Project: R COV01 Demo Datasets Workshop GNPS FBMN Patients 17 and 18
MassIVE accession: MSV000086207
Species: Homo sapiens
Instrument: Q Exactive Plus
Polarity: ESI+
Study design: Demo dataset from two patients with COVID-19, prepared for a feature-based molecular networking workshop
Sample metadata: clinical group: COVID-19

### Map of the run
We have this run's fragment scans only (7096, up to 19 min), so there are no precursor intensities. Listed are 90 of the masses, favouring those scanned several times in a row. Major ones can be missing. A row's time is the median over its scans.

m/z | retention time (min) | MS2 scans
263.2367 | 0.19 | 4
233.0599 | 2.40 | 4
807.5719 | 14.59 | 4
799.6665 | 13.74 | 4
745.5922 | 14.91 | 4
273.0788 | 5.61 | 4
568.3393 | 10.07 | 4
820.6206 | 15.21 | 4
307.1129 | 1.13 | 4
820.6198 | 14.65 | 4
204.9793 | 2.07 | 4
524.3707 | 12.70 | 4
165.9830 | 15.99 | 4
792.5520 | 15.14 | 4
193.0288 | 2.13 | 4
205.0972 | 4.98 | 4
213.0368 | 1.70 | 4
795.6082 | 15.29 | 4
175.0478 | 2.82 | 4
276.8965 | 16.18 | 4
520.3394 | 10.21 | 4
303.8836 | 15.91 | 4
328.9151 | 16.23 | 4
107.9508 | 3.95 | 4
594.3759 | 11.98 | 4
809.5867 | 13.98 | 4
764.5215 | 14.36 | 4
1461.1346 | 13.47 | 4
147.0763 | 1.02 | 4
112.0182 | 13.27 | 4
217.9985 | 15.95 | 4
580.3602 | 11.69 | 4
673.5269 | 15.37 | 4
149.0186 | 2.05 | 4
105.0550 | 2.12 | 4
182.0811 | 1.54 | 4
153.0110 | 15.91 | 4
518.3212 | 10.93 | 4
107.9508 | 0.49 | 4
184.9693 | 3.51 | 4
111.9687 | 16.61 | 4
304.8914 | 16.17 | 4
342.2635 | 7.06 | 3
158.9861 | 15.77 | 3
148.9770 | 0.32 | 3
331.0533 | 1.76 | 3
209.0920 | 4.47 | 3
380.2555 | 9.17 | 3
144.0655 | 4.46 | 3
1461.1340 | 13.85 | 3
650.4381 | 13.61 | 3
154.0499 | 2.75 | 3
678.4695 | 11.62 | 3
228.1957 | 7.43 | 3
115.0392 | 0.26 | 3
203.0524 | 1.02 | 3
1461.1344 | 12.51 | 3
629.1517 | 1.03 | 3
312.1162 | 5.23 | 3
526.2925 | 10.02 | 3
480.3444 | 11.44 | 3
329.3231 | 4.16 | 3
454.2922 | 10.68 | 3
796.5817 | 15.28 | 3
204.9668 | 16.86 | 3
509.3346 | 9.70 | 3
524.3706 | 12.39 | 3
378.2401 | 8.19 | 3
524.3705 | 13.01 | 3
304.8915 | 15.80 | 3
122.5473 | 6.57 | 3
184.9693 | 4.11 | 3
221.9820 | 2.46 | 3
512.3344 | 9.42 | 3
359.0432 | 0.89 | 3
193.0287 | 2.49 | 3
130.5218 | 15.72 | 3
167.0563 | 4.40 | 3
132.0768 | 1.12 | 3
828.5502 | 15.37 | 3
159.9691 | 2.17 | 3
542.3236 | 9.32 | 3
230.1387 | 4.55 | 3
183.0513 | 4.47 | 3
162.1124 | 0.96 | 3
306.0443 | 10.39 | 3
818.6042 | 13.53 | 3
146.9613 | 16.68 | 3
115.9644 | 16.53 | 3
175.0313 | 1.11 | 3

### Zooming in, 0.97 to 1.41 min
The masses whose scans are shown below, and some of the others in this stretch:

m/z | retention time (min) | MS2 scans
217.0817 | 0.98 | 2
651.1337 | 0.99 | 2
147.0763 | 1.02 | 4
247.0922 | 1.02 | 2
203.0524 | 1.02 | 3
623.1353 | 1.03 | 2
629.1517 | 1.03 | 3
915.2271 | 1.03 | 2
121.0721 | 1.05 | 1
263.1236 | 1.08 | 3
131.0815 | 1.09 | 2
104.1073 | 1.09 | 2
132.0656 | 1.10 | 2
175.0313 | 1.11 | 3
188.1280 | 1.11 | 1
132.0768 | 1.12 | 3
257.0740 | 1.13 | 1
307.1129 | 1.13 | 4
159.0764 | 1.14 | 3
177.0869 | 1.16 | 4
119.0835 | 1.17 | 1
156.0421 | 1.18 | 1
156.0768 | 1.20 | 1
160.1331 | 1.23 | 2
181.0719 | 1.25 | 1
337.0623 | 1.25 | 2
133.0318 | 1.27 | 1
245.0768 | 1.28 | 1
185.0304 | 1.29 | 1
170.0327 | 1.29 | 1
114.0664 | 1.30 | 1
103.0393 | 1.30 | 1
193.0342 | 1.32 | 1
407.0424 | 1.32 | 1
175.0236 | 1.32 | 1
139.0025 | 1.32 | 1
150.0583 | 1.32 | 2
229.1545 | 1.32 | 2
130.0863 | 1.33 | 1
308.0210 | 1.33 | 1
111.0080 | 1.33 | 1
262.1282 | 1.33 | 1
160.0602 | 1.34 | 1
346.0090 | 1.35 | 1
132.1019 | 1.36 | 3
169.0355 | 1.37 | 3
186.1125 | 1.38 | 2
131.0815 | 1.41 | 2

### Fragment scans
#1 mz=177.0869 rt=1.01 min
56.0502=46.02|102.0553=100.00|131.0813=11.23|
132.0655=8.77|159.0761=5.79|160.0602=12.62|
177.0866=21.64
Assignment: Neutral losses: NH3 to 160.0602, CH2O2 to 131.0813, C2H5NO2 to 102.0553. Likely Ethylenediaminediacetic acid, O=C(O)CNCCNCC(=O)O (C6H12N2O4, [M+H]+). Estimated probability 0.72. Class: Carboxylic acids and derivatives.
Ranked candidates for C6H12N2O4 [M+H]+:
  0.72 Ethylenediaminediacetic acid, O=C(O)CNCCNCC(=O)O
  0.11 2-[2-aminoethyl(carboxymethyl)amino]acetic acid, NCCN(CC(=O)O)CC(=O)O
  0.17 something else

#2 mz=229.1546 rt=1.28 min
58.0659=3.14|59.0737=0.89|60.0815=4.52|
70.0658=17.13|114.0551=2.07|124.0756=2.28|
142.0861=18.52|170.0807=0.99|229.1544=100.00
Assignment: Ion formula C11H21N2O3+; adduct and structure open. Estimated probability 0.99. Class: Carboxylic acids and derivatives.
Ranked candidates for C11H20N2O3 [M]+:
  0.55 Tmap, CC(C(=O)N1CCCC1C(=O)[O-])[N+](C)(C)C
  0.45 something else

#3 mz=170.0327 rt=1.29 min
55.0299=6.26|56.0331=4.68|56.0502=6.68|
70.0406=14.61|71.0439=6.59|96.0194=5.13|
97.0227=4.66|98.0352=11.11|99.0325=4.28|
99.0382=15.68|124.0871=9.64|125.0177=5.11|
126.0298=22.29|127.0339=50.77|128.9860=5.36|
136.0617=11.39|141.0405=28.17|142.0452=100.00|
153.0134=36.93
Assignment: Low-mass fragments fit 98.0352 C3H4N3O+, 96.0194 C3H2N3O+, 70.0406 C2H4N3+.

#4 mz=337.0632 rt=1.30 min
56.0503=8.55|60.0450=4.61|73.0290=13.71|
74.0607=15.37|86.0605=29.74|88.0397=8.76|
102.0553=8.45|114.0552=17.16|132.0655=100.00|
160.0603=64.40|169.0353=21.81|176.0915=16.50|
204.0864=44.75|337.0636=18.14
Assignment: Tentative composition C10H9N8O6+. Another ion of the same compound would help confirm this.

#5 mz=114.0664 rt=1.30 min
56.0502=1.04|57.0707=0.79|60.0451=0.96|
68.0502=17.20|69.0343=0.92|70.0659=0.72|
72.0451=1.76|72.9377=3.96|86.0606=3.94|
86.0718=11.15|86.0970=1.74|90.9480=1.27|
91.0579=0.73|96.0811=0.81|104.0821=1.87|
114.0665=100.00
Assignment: Neutral losses: CO to 86.0718. Tentative composition C4H8N3O+.

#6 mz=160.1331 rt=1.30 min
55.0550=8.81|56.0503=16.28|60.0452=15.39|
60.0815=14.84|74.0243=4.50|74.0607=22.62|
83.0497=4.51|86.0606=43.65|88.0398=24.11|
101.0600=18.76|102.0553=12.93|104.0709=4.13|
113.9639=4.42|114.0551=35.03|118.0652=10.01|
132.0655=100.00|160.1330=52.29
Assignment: Neutral losses: C3H9N to 101.0600. Ion formula C8H18NO2+; adduct and structure open. Estimated probability 0.97.

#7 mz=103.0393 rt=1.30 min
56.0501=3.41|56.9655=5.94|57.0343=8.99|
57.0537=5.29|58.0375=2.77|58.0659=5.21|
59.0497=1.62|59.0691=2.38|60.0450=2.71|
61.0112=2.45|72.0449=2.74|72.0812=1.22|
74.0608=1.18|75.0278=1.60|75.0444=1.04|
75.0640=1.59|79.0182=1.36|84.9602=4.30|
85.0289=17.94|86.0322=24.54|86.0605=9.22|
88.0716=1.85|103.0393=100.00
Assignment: Neutral losses: H2O to 85.0289, CH2O2 to 57.0343. Tentative composition C4H7O3+.

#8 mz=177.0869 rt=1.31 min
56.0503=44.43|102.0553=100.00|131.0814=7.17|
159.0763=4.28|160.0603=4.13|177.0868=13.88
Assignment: Neutral losses: C2H5NO2 to 102.0553. Likely Ethylenediaminediacetic acid, O=C(O)CNCCNCC(=O)O (C6H12N2O4, [M+H]+). Estimated probability 0.72. Class: Carboxylic acids and derivatives.
Ranked candidates for C6H12N2O4 [M+H]+:
  0.72 Ethylenediaminediacetic acid, O=C(O)CNCCNCC(=O)O
  0.11 2-[2-aminoethyl(carboxymethyl)amino]acetic acid, NCCN(CC(=O)O)CC(=O)O
  0.17 something else

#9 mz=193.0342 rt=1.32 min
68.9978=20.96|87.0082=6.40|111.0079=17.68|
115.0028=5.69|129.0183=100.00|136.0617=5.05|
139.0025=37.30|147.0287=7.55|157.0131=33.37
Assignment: Level 2: Citric acid | C6H8O7 | [M+H]+ | O=C(O)CC(O)(CC(=O)O)C(=O)O Isomers are not excluded. Compound class: Organic acids and derivatives > Carboxylic acids and derivatives.

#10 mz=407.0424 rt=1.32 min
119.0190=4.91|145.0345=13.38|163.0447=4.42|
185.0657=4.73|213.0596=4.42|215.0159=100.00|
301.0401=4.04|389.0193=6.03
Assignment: Comes out with scan 9, and together they fit one molecule, C6H8O7, as [M+H]+ there and [2M+Na]+ here. Likely Citric acid, O=C(O)CC(O)(CC(=O)O)C(=O)O (C6H8O7, [2M+Na]+). Estimated probability 0.83. Class: Carboxylic acids and derivatives. Another ion of the same compound would help confirm this.

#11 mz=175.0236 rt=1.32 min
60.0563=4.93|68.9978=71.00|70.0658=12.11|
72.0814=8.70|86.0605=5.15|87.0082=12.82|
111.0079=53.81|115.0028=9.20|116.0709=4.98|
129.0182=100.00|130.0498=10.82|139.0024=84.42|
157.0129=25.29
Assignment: Comes out with scan 9, and together they fit one molecule, C6H8O7, as [M+H]+ there and [M+H-H2O]+ here. Going by this scan only: Neutral losses: H2O to 157.0129, 2 H2O to 139.0024, CH2O2 to 129.0182, CH2O2 + H2O to 111.0079. Low-mass fragments fit 115.0028 C4H3O4+, 111.0079 C5H3O3+, 87.0082 C3H3O3+.

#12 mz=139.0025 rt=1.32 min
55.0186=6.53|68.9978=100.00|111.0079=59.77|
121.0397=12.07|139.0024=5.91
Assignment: Neutral losses: CO to 111.0079. Tentative composition C6H3O4+. Possibly formed in the source. Estimated probability 0.74.

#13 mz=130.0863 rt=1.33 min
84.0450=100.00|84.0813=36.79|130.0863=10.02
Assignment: Neutral losses: CH2O2 to 84.0813, C2H6O to 84.0450. Tentatively Pipecolic acid, O=C(O)C1CCCCN1 (C6H11NO2, [M+H]+). Estimated probability 0.55. Class: Carboxylic acids and derivatives.
Ranked candidates for C6H11NO2 [M+H]+:
  0.55 Pipecolic acid, O=C(O)C1CCCCN1
  0.45 something else

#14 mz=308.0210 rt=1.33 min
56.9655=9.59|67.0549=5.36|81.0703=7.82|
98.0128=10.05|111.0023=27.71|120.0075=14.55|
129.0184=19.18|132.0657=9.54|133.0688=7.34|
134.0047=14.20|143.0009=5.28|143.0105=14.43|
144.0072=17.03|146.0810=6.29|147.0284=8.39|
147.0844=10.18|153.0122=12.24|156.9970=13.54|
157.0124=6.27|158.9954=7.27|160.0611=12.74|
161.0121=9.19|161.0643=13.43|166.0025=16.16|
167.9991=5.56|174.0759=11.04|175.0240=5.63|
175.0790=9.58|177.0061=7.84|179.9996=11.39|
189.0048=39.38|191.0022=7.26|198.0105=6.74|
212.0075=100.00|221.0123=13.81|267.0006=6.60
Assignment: Low-mass fragments fit 129.0184 C5H5O4+, 81.0703 C6H9+, 67.0549 C5H7+.

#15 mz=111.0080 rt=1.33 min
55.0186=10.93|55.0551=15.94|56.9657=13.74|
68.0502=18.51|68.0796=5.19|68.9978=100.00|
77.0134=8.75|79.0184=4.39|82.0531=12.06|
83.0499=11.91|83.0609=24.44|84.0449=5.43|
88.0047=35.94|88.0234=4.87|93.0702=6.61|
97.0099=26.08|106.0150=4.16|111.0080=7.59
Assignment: Neutral losses: C2H2O to 68.9978. Tentative composition C5H3O3+. Possibly formed in the source.

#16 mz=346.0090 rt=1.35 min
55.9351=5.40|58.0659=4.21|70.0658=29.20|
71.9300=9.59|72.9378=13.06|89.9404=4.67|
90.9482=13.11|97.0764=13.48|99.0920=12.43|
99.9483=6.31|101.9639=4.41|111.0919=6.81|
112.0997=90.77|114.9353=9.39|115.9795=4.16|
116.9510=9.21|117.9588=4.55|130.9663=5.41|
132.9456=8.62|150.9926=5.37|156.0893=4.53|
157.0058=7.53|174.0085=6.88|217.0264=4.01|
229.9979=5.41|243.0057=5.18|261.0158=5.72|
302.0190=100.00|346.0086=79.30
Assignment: Probably not a sample metabolite as such: iron adduct ion, FeC10H14N2O8+. Estimated probability 0.67.

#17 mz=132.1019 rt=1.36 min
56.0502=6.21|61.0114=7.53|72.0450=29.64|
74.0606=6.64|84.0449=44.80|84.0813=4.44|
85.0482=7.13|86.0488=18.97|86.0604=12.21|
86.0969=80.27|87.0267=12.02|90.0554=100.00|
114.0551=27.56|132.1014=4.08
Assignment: Neutral losses: C3H6 to 90.0554, CH2O2 to 86.0969, C2H6O to 86.0604. [M+H]+ of C6H13NO2; a weak lead is Leucine, CC(C)CC(N)C(=O)O or something close to it. Estimated probability 0.61. Class: Carboxylic acids and derivatives.

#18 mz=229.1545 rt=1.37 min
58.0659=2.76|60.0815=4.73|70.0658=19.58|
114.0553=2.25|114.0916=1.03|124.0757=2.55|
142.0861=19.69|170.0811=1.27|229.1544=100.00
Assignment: Ion formula C11H21N2O3+; adduct and structure open. Estimated probability 0.99. Class: Carboxylic acids and derivatives.
Ranked candidates for C11H20N2O3 [M]+:
  0.54 Tmap, CC(C(=O)N1CCCC1C(=O)[O-])[N+](C)(C)C
  0.46 something else

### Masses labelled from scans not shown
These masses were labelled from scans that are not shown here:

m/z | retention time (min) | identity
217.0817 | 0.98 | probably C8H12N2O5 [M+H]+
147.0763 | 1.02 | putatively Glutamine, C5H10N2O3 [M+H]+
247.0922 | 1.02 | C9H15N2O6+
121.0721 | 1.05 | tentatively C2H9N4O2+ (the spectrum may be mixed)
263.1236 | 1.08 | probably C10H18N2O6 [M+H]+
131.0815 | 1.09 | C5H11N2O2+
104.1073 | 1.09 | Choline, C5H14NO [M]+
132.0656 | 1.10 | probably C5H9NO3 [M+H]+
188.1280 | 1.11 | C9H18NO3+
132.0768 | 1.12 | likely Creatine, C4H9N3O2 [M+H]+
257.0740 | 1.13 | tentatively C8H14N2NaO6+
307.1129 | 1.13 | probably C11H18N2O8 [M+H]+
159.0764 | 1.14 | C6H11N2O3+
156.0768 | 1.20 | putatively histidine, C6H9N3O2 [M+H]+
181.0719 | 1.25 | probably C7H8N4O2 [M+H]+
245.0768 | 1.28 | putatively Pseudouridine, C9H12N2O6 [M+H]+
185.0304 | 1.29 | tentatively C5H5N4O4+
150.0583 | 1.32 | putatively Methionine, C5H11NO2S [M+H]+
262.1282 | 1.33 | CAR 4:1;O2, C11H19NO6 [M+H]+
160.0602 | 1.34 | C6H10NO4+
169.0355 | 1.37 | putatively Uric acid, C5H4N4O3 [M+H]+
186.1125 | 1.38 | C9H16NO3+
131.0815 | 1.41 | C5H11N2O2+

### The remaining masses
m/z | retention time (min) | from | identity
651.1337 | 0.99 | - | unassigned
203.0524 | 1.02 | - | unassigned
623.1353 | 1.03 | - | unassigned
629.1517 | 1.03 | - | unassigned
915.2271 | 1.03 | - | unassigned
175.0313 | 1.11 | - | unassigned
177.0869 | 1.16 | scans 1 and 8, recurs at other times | likely Ethylenediaminediacetic acid, C6H12N2O4 [M+H]+ (perhaps background, or a peak's tail)
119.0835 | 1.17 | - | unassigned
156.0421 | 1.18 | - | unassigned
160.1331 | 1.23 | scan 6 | C8H18NO2+
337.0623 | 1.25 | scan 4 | tentatively C10H9N8O6+
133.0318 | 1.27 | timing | probably [M+H-NH3]+ of the molecule that gives 150.0583 (putatively Methionine)
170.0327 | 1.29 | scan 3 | unassigned
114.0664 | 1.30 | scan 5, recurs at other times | tentatively C4H8N3O+ (perhaps background, or a peak's tail)
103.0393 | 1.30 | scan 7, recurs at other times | tentatively C4H7O3+ (perhaps background, or a peak's tail)
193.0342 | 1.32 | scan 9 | putatively Citric acid, C6H8O7 [M+H]+
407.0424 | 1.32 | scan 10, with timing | probably [2M+Na]+ of the molecule that gives 193.0342 (putatively Citric acid)
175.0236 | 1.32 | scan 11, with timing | probably [M+H-H2O]+ of the molecule that gives 193.0342 (putatively Citric acid)
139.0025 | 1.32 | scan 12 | tentatively C6H3O4+
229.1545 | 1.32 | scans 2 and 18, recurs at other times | C11H21N2O3+ (perhaps background, or a peak's tail)
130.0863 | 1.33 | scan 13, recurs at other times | tentatively Pipecolic acid, C6H11NO2 [M+H]+ (perhaps background, or a peak's tail)
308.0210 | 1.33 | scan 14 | unassigned
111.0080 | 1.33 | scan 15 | tentatively C5H3O3+
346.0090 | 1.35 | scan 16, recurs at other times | probably an iron adduct ion (perhaps background, or a peak's tail)
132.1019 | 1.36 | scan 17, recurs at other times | tentatively Leucine or an isomer, C6H13NO2 [M+H]+ (perhaps background, or a peak's tail)

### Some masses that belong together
- At 1.32 min, 3 masses probably come from one molecule, putatively Citric acid (C6H8O7): 193.0342 [M+H]+, 175.0236 [M+H-H2O]+ and 407.0424 [2M+Na]+.
- At 1.32 min, 2 masses probably come from one molecule, putatively Methionine (C5H11NO2S): 150.0583 [M+H]+ and 133.0318 [M+H-NH3]+.